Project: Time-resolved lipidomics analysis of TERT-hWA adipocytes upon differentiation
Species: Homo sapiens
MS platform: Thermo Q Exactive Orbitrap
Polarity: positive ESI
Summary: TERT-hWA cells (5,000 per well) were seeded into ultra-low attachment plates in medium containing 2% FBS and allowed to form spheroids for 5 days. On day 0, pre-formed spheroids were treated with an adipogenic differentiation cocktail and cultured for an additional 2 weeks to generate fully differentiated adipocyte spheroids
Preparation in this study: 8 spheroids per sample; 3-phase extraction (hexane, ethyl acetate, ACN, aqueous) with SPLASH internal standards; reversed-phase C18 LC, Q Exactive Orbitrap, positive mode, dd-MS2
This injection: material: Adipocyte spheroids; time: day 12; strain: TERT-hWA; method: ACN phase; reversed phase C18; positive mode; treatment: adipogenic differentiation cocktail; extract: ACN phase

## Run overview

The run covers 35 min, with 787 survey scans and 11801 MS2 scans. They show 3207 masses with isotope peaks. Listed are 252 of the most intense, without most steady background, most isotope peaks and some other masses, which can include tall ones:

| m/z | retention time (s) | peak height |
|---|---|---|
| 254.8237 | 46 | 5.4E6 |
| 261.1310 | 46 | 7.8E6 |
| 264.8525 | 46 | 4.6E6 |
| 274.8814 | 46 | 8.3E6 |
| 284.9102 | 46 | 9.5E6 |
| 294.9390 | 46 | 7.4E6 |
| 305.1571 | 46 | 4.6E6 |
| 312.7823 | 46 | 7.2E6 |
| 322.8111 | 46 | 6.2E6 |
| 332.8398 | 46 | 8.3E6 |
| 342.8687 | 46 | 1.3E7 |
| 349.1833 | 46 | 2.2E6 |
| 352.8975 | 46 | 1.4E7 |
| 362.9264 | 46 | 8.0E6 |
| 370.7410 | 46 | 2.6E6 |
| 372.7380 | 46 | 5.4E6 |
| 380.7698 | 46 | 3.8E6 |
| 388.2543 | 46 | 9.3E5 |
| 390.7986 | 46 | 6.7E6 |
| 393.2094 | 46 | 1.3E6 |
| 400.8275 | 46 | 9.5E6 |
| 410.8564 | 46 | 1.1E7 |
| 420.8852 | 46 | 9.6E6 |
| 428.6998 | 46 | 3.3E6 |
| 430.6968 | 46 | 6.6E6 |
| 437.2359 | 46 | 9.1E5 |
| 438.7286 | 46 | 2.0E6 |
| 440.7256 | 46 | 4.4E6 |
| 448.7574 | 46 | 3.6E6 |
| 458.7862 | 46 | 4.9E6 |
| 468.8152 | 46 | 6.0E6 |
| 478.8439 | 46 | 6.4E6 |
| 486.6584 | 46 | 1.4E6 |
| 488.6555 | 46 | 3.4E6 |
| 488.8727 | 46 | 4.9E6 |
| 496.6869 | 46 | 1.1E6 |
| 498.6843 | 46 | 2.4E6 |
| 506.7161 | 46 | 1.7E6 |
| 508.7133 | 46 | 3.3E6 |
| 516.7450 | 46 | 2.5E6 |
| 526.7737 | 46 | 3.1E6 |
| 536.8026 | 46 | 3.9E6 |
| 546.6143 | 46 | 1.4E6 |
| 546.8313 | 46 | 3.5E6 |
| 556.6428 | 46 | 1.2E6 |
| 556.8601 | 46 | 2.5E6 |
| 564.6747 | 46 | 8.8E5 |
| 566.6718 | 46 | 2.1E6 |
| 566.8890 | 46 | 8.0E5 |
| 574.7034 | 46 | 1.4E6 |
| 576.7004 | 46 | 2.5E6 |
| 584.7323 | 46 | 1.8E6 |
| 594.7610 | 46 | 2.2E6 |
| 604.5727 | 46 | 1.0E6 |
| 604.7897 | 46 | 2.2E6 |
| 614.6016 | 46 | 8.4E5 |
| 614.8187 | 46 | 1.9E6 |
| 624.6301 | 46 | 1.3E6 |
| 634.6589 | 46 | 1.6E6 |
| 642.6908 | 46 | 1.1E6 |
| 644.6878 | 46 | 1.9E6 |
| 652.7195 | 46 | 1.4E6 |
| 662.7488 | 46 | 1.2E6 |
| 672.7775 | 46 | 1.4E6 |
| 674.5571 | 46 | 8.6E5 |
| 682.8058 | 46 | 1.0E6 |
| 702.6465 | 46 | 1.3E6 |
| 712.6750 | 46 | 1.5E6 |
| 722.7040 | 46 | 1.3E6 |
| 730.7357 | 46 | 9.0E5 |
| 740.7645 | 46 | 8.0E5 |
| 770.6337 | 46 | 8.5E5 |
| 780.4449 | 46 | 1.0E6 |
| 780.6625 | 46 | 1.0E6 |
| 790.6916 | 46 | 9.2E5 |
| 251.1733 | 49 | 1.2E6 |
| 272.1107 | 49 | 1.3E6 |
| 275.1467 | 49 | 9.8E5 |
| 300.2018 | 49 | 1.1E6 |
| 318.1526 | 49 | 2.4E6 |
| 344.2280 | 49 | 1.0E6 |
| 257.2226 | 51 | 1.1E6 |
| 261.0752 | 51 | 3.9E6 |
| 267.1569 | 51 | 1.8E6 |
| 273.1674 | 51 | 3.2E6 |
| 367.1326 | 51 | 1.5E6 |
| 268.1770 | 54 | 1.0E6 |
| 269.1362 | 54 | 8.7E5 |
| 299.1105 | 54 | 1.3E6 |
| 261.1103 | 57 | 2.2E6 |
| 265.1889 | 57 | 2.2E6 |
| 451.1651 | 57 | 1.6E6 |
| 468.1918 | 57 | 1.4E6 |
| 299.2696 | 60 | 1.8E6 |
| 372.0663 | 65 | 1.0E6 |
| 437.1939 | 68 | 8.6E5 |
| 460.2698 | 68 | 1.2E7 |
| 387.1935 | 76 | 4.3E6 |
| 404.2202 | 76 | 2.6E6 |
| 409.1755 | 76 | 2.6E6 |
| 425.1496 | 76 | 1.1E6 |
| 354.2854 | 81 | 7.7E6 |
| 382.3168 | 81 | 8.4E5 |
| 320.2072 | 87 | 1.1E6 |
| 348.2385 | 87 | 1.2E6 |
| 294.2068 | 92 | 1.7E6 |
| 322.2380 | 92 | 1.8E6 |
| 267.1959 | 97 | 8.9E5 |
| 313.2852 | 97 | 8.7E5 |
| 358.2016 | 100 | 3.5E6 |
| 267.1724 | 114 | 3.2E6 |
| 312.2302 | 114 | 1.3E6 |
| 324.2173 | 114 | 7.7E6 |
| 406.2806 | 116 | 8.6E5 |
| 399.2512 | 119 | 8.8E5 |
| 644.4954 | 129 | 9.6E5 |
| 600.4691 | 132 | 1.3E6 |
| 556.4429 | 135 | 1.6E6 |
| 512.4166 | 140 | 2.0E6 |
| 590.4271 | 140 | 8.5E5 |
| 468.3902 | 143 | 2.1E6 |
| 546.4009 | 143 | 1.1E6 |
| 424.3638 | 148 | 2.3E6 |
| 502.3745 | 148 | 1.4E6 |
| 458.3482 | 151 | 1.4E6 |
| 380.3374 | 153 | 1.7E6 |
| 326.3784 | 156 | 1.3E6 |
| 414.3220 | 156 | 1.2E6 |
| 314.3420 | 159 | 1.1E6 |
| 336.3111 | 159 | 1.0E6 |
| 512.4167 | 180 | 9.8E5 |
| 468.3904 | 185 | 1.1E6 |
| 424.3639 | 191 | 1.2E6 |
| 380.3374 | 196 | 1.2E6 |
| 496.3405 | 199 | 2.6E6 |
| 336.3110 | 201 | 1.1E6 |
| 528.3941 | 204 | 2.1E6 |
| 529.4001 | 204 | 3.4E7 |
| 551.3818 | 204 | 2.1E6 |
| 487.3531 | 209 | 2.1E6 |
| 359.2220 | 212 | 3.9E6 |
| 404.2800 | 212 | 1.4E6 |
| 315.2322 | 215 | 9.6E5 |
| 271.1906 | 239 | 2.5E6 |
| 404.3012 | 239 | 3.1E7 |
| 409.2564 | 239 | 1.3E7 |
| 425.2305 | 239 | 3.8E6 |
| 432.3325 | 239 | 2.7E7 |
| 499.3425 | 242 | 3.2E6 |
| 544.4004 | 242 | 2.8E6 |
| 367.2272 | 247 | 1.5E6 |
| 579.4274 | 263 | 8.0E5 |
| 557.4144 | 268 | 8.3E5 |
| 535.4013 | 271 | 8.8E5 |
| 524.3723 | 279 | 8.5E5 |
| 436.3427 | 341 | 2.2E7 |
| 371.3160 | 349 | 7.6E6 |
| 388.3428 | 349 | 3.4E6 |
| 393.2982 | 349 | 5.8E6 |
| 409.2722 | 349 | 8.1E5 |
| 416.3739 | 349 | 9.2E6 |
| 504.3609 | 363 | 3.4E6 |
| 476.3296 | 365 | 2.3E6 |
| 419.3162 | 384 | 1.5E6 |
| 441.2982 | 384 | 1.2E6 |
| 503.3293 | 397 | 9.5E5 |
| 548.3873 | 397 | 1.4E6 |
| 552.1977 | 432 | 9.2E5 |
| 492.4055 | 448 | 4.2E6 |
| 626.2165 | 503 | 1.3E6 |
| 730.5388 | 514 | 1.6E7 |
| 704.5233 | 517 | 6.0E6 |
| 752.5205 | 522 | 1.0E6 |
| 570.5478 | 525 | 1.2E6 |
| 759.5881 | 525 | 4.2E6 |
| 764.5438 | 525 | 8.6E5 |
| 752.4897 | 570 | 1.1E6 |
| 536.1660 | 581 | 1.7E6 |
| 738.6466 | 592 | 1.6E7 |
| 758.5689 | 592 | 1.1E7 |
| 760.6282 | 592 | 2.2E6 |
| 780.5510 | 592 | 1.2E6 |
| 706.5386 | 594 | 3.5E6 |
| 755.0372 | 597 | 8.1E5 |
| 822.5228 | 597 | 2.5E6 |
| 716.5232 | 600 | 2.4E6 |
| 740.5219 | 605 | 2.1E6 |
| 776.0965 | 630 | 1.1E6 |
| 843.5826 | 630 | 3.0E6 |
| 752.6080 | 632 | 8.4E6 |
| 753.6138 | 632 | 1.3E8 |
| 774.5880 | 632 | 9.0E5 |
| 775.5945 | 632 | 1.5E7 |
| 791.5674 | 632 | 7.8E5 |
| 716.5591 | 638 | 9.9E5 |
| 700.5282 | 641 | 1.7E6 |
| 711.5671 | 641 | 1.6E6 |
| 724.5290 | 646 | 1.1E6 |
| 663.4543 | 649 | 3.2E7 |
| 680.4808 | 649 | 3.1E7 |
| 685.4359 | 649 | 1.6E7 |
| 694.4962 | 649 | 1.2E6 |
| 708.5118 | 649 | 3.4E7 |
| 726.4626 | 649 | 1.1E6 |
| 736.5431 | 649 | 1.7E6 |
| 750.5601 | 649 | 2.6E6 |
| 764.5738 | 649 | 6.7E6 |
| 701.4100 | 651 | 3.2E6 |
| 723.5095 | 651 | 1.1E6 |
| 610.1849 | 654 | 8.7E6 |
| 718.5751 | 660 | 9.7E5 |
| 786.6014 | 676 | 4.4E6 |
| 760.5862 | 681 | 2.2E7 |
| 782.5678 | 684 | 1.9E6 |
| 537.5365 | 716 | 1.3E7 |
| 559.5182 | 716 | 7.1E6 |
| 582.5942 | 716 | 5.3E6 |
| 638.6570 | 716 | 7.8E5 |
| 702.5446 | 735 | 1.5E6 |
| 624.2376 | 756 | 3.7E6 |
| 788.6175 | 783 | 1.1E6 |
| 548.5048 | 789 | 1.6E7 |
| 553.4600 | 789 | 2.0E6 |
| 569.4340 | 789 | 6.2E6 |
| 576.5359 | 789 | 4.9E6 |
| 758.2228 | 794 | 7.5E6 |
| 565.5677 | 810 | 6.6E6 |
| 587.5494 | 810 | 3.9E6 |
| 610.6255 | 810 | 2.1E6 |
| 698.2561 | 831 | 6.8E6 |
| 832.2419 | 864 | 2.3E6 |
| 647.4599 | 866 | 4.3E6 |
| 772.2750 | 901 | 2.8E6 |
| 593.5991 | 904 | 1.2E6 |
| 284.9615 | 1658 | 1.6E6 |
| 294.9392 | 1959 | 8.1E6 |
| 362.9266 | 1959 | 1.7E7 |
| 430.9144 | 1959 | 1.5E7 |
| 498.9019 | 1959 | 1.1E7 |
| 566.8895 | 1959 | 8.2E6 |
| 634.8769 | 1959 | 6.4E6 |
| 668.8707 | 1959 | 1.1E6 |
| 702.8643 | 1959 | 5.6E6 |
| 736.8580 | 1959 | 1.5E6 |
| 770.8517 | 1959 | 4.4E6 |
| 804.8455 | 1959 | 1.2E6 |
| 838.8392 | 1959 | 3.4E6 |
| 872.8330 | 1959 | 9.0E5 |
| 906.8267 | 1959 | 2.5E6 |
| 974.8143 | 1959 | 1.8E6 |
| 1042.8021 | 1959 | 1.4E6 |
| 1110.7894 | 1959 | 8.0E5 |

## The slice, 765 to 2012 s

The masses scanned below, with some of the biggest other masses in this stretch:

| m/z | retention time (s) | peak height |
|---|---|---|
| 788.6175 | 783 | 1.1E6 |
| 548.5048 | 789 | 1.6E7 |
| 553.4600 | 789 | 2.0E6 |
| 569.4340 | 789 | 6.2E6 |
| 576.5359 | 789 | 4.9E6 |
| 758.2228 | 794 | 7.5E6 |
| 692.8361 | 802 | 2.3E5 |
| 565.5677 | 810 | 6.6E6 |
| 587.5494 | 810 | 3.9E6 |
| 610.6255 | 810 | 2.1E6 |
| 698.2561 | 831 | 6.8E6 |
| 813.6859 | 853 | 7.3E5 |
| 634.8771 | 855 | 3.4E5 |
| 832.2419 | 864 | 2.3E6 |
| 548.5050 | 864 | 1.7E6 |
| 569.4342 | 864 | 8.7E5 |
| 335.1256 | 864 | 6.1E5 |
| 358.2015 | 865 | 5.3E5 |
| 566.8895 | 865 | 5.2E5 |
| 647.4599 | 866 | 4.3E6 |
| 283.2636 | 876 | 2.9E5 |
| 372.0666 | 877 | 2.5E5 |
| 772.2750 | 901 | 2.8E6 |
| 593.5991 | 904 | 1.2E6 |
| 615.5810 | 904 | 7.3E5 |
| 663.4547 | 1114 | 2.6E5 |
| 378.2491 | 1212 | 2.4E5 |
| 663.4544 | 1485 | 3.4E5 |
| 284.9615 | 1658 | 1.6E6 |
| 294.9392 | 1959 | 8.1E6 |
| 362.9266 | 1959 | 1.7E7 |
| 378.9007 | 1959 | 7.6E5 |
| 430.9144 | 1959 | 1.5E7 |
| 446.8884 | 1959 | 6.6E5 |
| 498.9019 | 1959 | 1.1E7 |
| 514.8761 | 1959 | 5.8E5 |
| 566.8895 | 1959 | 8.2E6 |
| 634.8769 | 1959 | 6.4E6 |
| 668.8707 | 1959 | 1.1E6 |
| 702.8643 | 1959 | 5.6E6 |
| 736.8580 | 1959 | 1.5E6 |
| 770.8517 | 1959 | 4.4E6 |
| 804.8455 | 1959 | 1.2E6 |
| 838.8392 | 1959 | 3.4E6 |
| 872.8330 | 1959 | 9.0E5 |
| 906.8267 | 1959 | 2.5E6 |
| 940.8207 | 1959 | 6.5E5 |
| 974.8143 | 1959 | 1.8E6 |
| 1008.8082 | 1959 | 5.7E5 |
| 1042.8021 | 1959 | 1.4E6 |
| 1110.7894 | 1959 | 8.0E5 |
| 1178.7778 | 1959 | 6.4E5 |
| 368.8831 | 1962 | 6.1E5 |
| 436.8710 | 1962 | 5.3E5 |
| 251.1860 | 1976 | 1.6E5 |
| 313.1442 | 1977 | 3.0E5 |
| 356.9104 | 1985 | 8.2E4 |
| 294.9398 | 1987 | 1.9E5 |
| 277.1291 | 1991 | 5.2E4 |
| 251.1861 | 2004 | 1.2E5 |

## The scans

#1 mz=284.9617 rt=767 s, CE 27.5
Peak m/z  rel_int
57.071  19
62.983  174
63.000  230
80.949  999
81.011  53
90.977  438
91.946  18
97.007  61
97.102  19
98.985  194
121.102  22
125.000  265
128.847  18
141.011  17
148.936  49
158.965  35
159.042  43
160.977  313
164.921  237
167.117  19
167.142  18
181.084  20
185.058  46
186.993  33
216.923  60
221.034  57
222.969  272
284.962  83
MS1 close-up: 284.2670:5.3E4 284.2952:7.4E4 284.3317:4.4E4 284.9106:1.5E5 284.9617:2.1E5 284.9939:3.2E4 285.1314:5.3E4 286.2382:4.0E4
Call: [M+H]+ of C6H12Cl3O4P: Tris(2-chloroethyl) phosphate, O=P(OCCCl)(OCCCl)OCCCl. Some main peaks are unassigned, so the spectrum may be mixed. The spectrum may be mixed.

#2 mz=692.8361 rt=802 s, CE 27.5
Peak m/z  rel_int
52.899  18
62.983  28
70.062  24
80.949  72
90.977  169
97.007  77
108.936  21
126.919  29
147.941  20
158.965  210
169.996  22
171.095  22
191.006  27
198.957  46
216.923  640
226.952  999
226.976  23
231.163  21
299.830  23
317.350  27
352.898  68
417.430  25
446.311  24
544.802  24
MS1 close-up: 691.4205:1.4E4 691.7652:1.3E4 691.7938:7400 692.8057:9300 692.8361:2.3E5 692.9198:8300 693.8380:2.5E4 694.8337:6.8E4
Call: Likely inorganic or metal-containing ion. Estimated probability 0.80.

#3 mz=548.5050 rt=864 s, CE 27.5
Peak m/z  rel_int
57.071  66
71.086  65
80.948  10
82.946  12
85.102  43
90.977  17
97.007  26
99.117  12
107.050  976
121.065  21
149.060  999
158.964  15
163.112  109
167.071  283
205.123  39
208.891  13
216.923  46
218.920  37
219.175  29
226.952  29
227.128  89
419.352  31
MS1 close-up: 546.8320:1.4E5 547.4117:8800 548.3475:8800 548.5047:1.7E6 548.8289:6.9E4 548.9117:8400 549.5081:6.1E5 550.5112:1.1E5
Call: [M+NH4]+ of C35H62O3; probably Irganox 1076, CCCCCCCCCCCCCCCCCCOC(=O)CCc1cc(C(C)(C)C)c(O)c(C(C)(C)C)c1 or a near isomer. Estimated probability 0.83. Class: Fatty Acyls.
Fragment ions:
- m/z 57.071 C4H9+
- m/z 71.086 C5H11+
- m/z 85.102 C6H13+
- m/z 107.050 C7H7O+
- m/z 149.060 C9H9O2+
- m/z 163.112 C11H15O+
- m/z 167.071 C9H11O3+

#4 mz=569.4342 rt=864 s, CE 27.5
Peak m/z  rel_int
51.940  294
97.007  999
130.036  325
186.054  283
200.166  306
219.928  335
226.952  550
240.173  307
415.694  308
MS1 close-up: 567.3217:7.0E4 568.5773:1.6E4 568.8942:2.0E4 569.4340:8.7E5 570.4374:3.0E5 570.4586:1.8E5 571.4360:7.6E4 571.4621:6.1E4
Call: The ion is C35H62KO3+. Another ion of the same compound would help confirm this. Some main peaks are unassigned, so the spectrum may be mixed.

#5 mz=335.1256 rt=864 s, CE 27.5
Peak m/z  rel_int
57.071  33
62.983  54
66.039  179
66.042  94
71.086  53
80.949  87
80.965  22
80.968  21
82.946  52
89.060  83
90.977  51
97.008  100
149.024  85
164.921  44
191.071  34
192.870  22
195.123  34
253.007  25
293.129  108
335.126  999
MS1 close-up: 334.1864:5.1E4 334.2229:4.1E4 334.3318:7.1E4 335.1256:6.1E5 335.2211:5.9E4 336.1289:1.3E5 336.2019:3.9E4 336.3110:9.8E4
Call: The ion is C19H20NaO4+. Another ion of the same compound would help confirm this.

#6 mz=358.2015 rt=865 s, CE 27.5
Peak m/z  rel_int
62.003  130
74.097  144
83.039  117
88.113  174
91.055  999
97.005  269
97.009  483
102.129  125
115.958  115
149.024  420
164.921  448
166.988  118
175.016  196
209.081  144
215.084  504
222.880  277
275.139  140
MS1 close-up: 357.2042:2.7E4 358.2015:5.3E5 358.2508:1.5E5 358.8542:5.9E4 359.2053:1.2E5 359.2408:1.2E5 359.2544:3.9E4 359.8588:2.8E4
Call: Ion formula probably C21H28NO4+. A better scan would help confirm this. Some main peaks are unassigned, so the spectrum may be mixed.

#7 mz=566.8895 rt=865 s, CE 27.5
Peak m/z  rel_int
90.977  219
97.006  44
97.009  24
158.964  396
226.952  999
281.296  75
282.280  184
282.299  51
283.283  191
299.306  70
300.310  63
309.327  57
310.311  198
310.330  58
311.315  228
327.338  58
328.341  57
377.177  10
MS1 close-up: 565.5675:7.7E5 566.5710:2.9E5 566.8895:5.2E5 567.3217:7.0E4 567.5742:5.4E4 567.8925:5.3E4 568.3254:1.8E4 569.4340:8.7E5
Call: Likely salt cluster ion. Estimated probability 0.82.

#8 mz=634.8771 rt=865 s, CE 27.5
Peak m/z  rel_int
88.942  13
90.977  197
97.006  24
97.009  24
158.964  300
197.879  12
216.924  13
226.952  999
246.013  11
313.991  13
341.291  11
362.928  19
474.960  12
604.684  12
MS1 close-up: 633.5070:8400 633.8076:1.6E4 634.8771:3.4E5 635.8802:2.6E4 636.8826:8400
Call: Likely salt cluster ion. Estimated probability 0.80.

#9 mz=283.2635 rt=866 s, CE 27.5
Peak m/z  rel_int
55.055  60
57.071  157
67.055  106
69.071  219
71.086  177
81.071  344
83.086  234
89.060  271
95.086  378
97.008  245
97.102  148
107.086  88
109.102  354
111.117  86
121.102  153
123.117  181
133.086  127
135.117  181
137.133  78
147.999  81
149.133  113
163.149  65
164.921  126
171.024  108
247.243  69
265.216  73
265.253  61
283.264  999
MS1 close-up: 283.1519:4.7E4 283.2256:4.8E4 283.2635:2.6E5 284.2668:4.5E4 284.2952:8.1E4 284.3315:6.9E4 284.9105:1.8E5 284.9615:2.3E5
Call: Likely formula C18H34O2 ([M+H]+, ion C18H35O2+). Estimated probability 0.79.
Fragment ions:
- m/z 55.055 C4H7+
- m/z 57.071 C4H9+
- m/z 67.055 C5H7+
- m/z 69.071 C5H9+
- m/z 71.086 C5H11+
- m/z 81.071 C6H9+
- m/z 83.086 C6H11+
- m/z 95.086 C7H11+
- m/z 97.102 C7H13+
- m/z 107.086 C8H11+
- m/z 109.102 C8H13+
- m/z 111.117 C8H15+
- m/z 121.102 C9H13+
- m/z 123.117 C9H15+
- m/z 135.117 C10H15+
- m/z 137.133 C10H17+
- m/z 149.133 C11H17+
- m/z 247.243 C18H31+ (loss of 2 H2O)
- m/z 265.253 C18H33O+ (loss of H2O)
- m/z 283.264 C18H35O2+ (precursor)

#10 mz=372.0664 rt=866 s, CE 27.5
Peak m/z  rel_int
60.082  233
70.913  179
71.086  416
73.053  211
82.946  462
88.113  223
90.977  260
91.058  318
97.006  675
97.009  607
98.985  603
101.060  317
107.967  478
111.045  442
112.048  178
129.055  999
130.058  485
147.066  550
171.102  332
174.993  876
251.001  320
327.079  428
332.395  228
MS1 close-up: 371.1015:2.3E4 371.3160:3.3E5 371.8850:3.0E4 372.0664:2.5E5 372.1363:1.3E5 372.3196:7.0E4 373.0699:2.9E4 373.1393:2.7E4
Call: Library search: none. Formula: undetermined. Low-mass fragments fit 171.102 C9H15O3+, 147.066 C6H11O4+, 129.055 C6H9O3+, 111.045 C6H7O2+, 101.060 C5H9O2+. The spectrum may be mixed.

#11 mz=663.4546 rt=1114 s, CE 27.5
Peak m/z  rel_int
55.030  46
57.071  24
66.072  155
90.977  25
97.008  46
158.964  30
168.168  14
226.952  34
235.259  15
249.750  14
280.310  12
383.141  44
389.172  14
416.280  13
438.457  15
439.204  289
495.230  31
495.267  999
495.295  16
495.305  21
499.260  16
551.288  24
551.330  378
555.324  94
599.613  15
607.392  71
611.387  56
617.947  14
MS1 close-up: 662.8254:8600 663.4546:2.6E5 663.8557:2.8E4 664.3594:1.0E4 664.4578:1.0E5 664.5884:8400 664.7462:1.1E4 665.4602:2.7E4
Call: [M+H]+ of C42H63O4P, probably Tris(2,4-di-tert-butylphenyl)phosphate, CC(C)(C)c1ccc(OP(=O)(Oc2ccc(C(C)(C)C)cc2C(C)(C)C)Oc2ccc(C(C)(C)C)cc2C(C)(C)C)c(C(C)(C)C)c1. Estimated probability 0.76. Class: Organic phosphoric acids and derivatives.
Fragment ions:
- m/z 383.141 C22H24O4P+
- m/z 439.204 C26H32O4P+
- m/z 495.267 C30H40O4P+
- m/z 551.330 C34H48O4P+
- m/z 607.392 C38H56O4P+ (loss of C4H8)
Ranked candidates for C42H63O4P [M+H]+:
- Tris(2,4-di-tert-butylphenyl)phosphate, CC(C)(C)c1ccc(OP(=O)(Oc2ccc(C(C)(C)C)cc2C(C)(C)C)Oc2ccc(C(C)(C)C)cc2C(C)(C)C)c(C(C)(C)C)c1, p=0.76
- tris(3,5-ditert-butylphenyl) phosphate, CC(C)(C)c1cc(OP(=O)(Oc2cc(C(C)(C)C)cc(C(C)(C)C)c2)Oc2cc(C(C)(C)C)cc(C(C)(C)C)c2)cc(C(C)(C)C)c1, p=0.04
- not listed, p=0.20

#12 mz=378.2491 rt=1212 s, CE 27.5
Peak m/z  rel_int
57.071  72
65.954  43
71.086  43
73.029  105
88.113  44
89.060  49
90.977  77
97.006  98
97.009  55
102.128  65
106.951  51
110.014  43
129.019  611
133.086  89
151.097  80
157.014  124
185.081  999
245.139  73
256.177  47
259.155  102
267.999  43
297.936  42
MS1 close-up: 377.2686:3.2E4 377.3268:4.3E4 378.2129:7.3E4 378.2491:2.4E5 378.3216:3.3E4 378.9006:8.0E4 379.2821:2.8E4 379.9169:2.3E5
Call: [M+NH4]+ of C18H32O7, probably Tributyl citrate, CCCCOC(=O)CC(O)(CC(=O)OCCCC)C(=O)OCCCC. Estimated probability 0.78. Class: Carboxylic acids and derivatives.
Fragment ions:
- m/z 57.071 C4H9+
- m/z 71.086 C5H11+
- m/z 73.029 C3H5O2+
- m/z 89.060 C4H9O2+
- m/z 129.019 C5H5O4+
- m/z 133.086 C6H13O3+
- m/z 151.097 C6H15O4+
- m/z 157.014 C6H5O5+
- m/z 185.081 C9H13O4+
- m/z 245.139 C12H21O5+
- m/z 259.155 C13H23O5+
Ranked candidates for C18H32O7 [M+NH4]+:
- Tributyl citrate, CCCCOC(=O)CC(O)(CC(=O)OCCCC)C(=O)OCCCC, p=0.78
- tris(2-methylpropyl) 2-hydroxypropane-1,2,3-tricarboxylate, CC(C)COC(=O)CC(O)(CC(=O)OCC(C)C)C(=O)OCC(C)C, p=0.05
- not listed, p=0.17

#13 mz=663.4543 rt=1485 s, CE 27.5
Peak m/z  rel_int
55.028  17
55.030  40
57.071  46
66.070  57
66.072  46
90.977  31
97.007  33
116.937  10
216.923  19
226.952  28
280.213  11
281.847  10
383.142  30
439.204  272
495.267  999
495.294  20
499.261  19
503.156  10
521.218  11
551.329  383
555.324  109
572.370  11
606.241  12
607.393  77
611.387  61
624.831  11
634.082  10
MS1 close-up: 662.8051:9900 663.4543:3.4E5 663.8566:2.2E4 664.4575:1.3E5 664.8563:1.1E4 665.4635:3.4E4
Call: [M+H]+ of C42H63O4P, probably Tris(2,4-di-tert-butylphenyl)phosphate, CC(C)(C)c1ccc(OP(=O)(Oc2ccc(C(C)(C)C)cc2C(C)(C)C)Oc2ccc(C(C)(C)C)cc2C(C)(C)C)c(C(C)(C)C)c1. Estimated probability 0.77.
Fragment ions:
- m/z 57.071 C4H9+
- m/z 439.204 C26H32O4P+
- m/z 495.267 C30H40O4P+
- m/z 551.329 C34H48O4P+
- m/z 607.393 C38H56O4P+ (loss of C4H8)
Ranked candidates for C42H63O4P [M+H]+:
- Tris(2,4-di-tert-butylphenyl)phosphate, CC(C)(C)c1ccc(OP(=O)(Oc2ccc(C(C)(C)C)cc2C(C)(C)C)Oc2ccc(C(C)(C)C)cc2C(C)(C)C)c(C(C)(C)C)c1, p=0.77
- tris(3,5-ditert-butylphenyl) phosphate, CC(C)(C)c1cc(OP(=O)(Oc2cc(C(C)(C)C)cc(C(C)(C)C)c2)Oc2cc(C(C)(C)C)cc(C(C)(C)C)c2)cc(C(C)(C)C)c1, p=0.04
- not listed, p=0.19

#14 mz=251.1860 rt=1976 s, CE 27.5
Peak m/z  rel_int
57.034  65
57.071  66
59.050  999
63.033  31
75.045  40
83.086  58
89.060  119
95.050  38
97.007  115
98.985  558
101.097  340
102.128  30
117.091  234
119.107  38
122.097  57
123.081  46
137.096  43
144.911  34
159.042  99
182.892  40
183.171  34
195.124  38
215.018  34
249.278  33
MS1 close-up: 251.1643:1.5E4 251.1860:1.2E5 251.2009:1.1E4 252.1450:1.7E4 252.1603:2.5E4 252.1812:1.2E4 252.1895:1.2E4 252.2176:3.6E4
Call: Likely formula C12H26O5 ([M+H]+, ion C12H27O5+). Estimated probability 0.96. Class: Organooxygen compounds.
Fragment ions:
- m/z 57.034 C3H5O+
- m/z 57.071 C4H9+
- m/z 59.050 C3H7O+
- m/z 75.045 C3H7O2+
- m/z 83.086 C6H11+
- m/z 89.060 C4H9O2+
- m/z 101.097 C6H13O+
- m/z 117.091 C6H13O2+
- m/z 123.081 C8H11O+
- m/z 137.096 C9H13O+
Ranked candidates for C12H26O5 [M+H]+:
- Tetrapropylene glycol, CC(O)COC(C)COC(C)COC(C)CO, p=0.31
- 1-[2-[2-(2-hydroxypropoxy)propoxy]propoxy]propan-2-ol, CC(O)COCC(C)OCC(C)OCC(C)O, p=0.06
- 3-[3-[3-(3-hydroxypropoxy)propoxy]propoxy]propan-1-ol, OCCCOCCCOCCCOCCCO, p=0.05
- CC(O)COC(C)COCC(C)OCC(C)O, p=0.03
- not listed, p=0.55

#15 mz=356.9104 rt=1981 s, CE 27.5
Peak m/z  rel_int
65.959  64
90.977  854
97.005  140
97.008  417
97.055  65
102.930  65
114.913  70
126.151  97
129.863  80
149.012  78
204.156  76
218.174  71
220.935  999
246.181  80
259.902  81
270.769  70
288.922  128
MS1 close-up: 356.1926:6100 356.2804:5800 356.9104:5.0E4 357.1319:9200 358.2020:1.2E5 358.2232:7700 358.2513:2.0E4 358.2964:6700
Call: Likely inorganic or metal-containing ion. Estimated probability 0.80.

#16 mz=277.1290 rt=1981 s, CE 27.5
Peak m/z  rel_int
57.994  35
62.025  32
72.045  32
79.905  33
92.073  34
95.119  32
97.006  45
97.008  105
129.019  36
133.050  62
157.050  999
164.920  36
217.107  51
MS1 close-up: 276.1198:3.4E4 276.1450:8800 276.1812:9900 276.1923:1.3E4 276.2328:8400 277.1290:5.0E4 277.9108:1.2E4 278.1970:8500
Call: [M+H]+ of C12H20O7, probably Triethyl citrate, CCOC(=O)CC(O)(CC(=O)OCC)C(=O)OCC. Estimated probability 0.83. Class: Carboxylic acids and derivatives.
Fragment ions:
- m/z 133.050 C5H9O4+
- m/z 157.050 C7H9O4+
- m/z 217.107 C10H17O5+ (loss of C2H4O2)
Ranked candidates for C12H20O7 [M+H]+:
- Triethyl citrate, CCOC(=O)CC(O)(CC(=O)OCC)C(=O)OCC, p=0.83
- not listed, p=0.17

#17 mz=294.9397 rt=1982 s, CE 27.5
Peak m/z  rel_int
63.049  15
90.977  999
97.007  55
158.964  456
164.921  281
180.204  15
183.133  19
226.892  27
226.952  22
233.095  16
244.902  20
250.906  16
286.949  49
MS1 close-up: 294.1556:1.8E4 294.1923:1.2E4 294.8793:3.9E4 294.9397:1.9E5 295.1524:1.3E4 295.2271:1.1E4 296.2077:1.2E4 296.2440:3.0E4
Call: Likely salt cluster ion. Estimated probability 0.80.

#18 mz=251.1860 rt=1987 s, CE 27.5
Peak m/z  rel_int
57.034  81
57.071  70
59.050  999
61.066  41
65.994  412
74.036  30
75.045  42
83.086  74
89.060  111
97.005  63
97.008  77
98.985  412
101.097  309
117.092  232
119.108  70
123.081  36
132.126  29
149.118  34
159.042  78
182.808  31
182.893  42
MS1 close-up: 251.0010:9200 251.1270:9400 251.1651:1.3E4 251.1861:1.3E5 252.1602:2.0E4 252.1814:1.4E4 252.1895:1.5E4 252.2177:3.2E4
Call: Likely formula C12H26O5 ([M+H]+, ion C12H27O5+). Estimated probability 0.94.
Fragment ions:
- m/z 57.034 C3H5O+
- m/z 57.071 C4H9+
- m/z 59.050 C3H7O+
- m/z 61.066 C3H9O+
- m/z 75.045 C3H7O2+
- m/z 83.086 C6H11+
- m/z 89.060 C4H9O2+
- m/z 101.097 C6H13O+
- m/z 117.092 C6H13O2+
- m/z 119.108 C6H15O2+
Ranked candidates for C12H26O5 [M+H]+:
- Tetrapropylene glycol, CC(O)COC(C)COC(C)COC(C)CO, p=0.31
- 1-[2-[2-(2-hydroxypropoxy)propoxy]propoxy]propan-2-ol, CC(O)COCC(C)OCC(C)OCC(C)O, p=0.06
- 3-[3-[3-(3-hydroxypropoxy)propoxy]propoxy]propan-1-ol, OCCCOCCCOCCCOCCCO, p=0.05
- CC(O)COC(C)COCC(C)OCC(C)O, p=0.03
- not listed, p=0.55

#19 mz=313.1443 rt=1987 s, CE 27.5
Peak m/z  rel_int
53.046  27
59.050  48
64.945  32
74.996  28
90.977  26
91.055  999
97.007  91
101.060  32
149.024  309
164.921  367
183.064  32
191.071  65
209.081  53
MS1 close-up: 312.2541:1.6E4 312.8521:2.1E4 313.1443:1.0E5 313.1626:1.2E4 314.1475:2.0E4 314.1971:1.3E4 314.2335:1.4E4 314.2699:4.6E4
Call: [M+H]+ of C19H20O4: Benzyl butyl phthalate, CCCCOC(=O)c1ccccc1C(=O)OCc1ccccc1, or an isomer much like it. Estimated probability 0.91. Class: Benzene and substituted derivatives.
Fragment ions:
- m/z 59.050 C3H7O+
- m/z 91.055 C7H7+
- m/z 149.024 C8H5O3+
- m/z 191.071 C11H11O3+
- m/z 209.081 C11H13O4+

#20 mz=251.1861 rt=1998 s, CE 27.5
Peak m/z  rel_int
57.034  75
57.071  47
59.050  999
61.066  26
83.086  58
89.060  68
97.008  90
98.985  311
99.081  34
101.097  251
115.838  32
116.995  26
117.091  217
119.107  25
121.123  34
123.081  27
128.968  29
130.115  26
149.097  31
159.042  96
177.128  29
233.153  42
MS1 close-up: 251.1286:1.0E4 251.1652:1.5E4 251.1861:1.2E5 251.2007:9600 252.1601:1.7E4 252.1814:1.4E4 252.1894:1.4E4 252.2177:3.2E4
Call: Likely formula C12H26O5 ([M+H]+, ion C12H27O5+). Estimated probability 0.96. Class: Organooxygen compounds.
Fragment ions:
- m/z 57.034 C3H5O+
- m/z 57.071 C4H9+
- m/z 59.050 C3H7O+
- m/z 83.086 C6H11+
- m/z 89.060 C4H9O2+
- m/z 101.097 C6H13O+
- m/z 117.091 C6H13O2+
Ranked candidates for C12H26O5 [M+H]+:
- Tetrapropylene glycol, CC(O)COC(C)COC(C)COC(C)CO, p=0.31
- 1-[2-[2-(2-hydroxypropoxy)propoxy]propoxy]propan-2-ol, CC(O)COCC(C)OCC(C)OCC(C)O, p=0.06
- 3-[3-[3-(3-hydroxypropoxy)propoxy]propoxy]propan-1-ol, OCCCOCCCOCCCOCCCO, p=0.05
- CC(O)COC(C)COCC(C)OCC(C)O, p=0.03
- not listed, p=0.55

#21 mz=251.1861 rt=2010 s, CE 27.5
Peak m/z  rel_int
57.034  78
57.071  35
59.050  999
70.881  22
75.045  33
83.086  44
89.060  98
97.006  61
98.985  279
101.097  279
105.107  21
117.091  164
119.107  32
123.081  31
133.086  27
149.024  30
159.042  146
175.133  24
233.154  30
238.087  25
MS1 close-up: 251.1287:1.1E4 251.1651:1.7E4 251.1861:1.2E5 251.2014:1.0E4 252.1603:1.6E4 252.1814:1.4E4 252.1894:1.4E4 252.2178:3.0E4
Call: Likely formula C12H26O5 ([M+H]+, ion C12H27O5+). Estimated probability 0.97. Class: Organooxygen compounds.
Fragment ions:
- m/z 57.034 C3H5O+
- m/z 59.050 C3H7O+
- m/z 83.086 C6H11+
- m/z 89.060 C4H9O2+
- m/z 101.097 C6H13O+
- m/z 117.091 C6H13O2+
Ranked candidates for C12H26O5 [M+H]+:
- Tetrapropylene glycol, CC(O)COC(C)COC(C)COC(C)CO, p=0.31
- 1-[2-[2-(2-hydroxypropoxy)propoxy]propoxy]propan-2-ol, CC(O)COCC(C)OCC(C)OCC(C)O, p=0.06
- 3-[3-[3-(3-hydroxypropoxy)propoxy]propoxy]propan-1-ol, OCCCOCCCOCCCOCCCO, p=0.05
- CC(O)COC(C)COCC(C)OCC(C)O, p=0.03
- not listed, p=0.55

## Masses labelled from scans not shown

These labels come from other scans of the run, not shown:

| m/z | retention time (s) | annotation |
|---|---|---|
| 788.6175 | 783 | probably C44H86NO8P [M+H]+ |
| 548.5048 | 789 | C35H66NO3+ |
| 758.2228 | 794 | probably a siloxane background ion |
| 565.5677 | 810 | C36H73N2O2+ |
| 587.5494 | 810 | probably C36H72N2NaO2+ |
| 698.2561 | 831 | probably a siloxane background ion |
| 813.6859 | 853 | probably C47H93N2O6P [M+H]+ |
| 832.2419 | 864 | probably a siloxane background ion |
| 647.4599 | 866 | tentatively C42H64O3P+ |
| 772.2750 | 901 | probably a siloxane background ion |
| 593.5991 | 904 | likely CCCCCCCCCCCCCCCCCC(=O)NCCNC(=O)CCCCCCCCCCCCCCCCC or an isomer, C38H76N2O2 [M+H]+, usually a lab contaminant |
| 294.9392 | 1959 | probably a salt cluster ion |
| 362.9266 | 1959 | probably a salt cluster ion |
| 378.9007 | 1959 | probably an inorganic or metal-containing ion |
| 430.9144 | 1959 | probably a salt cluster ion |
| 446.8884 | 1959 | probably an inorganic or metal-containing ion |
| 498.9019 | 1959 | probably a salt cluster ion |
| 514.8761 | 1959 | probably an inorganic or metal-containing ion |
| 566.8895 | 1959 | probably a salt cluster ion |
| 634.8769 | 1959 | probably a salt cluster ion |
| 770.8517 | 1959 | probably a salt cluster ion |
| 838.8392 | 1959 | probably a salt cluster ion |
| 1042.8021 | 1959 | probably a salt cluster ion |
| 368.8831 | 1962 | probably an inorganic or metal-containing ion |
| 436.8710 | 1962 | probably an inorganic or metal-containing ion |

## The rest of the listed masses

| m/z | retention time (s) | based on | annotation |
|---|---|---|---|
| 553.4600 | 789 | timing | probably [M+Na]+ of the molecule that gives 548.5048 (C35H62O3) |
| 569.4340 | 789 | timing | probably [M+K]+ of the molecule that gives 548.5048 (C35H62O3) |
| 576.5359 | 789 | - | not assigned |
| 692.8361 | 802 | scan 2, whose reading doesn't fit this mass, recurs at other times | not assigned (perhaps background, or a peak's tail) |
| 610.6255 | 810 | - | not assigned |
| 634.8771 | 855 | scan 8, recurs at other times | probably a salt cluster ion (perhaps background, or a peak's tail) |
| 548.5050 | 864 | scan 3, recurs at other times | likely Irganox 1076 or an isomer, C35H62O3 [M+NH4]+, usually a lab contaminant (perhaps background, or a peak's tail) |
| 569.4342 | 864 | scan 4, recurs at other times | probably C35H62KO3+ (the spectrum may be mixed) (perhaps background, or a peak's tail) |
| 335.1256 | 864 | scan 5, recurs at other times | probably C19H20NaO4+ (perhaps background, or a peak's tail) |
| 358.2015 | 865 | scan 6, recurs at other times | tentatively C21H28NO4+ (the spectrum may be mixed) (perhaps background, or a peak's tail) |
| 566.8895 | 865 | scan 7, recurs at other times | probably a salt cluster ion (perhaps background, or a peak's tail) |
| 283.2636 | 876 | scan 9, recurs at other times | probably C18H34O2 [M+H]+ (perhaps background, or a peak's tail) |
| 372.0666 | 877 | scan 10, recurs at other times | not assigned (perhaps background, or a peak's tail) |
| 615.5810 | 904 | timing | probably [M+Na]+ of the molecule that gives 593.5991 (C38H76N2O2), usually a lab contaminant |
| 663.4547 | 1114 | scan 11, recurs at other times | likely Tris(2,4-di-tert-butylphenyl)phosphate, C42H63O4P [M+H]+, usually a lab contaminant (perhaps background, or a peak's tail) |
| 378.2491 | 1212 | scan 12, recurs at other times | likely Tributyl citrate, C18H32O7 [M+NH4]+, usually a lab contaminant (perhaps background, or a peak's tail) |
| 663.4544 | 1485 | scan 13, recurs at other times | likely Tris(2,4-di-tert-butylphenyl)phosphate, C42H63O4P [M+H]+, usually a lab contaminant (perhaps background, or a peak's tail) |
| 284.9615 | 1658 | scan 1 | likely Tris(2-chloroethyl) phosphate, C6H12Cl3O4P [M+H]+ (the spectrum may be mixed), usually a lab contaminant |
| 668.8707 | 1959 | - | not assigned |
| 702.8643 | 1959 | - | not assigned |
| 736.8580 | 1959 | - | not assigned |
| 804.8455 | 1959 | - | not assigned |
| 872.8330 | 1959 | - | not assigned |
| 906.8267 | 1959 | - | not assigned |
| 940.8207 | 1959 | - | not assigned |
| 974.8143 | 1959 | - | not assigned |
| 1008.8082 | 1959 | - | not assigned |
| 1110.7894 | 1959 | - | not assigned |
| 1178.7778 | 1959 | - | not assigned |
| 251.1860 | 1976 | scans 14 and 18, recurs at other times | probably C12H26O5 [M+H]+ (perhaps background, or a peak's tail) |
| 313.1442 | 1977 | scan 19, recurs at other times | Benzyl butyl phthalate or an isomer, C19H20O4 [M+H]+, usually a lab contaminant (perhaps background, or a peak's tail) |
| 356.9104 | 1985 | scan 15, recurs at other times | probably an inorganic or metal-containing ion (perhaps background, or a peak's tail) |
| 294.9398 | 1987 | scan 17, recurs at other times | probably a salt cluster ion (perhaps background, or a peak's tail) |
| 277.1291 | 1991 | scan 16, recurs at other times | likely Triethyl citrate, C12H20O7 [M+H]+, usually a lab contaminant (perhaps background, or a peak's tail) |
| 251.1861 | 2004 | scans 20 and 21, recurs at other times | probably C12H26O5 [M+H]+ (perhaps background, or a peak's tail) |

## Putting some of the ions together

- At 789 s, 3 masses probably come from one molecule, C35H62O3: 548.5048 [M+NH4]+, 553.4600 [M+Na]+ and 569.4340 [M+K]+.
- At 904 s, 2 masses probably come from one molecule, likely CCCCCCCCCCCCCCCCCC(=O)NCCNC(=O)CCCCCCCCCCCCCCCCC or an isomer (C38H76N2O2), usually a lab contaminant: 593.5991 [M+H]+ and 615.5810 [M+Na]+.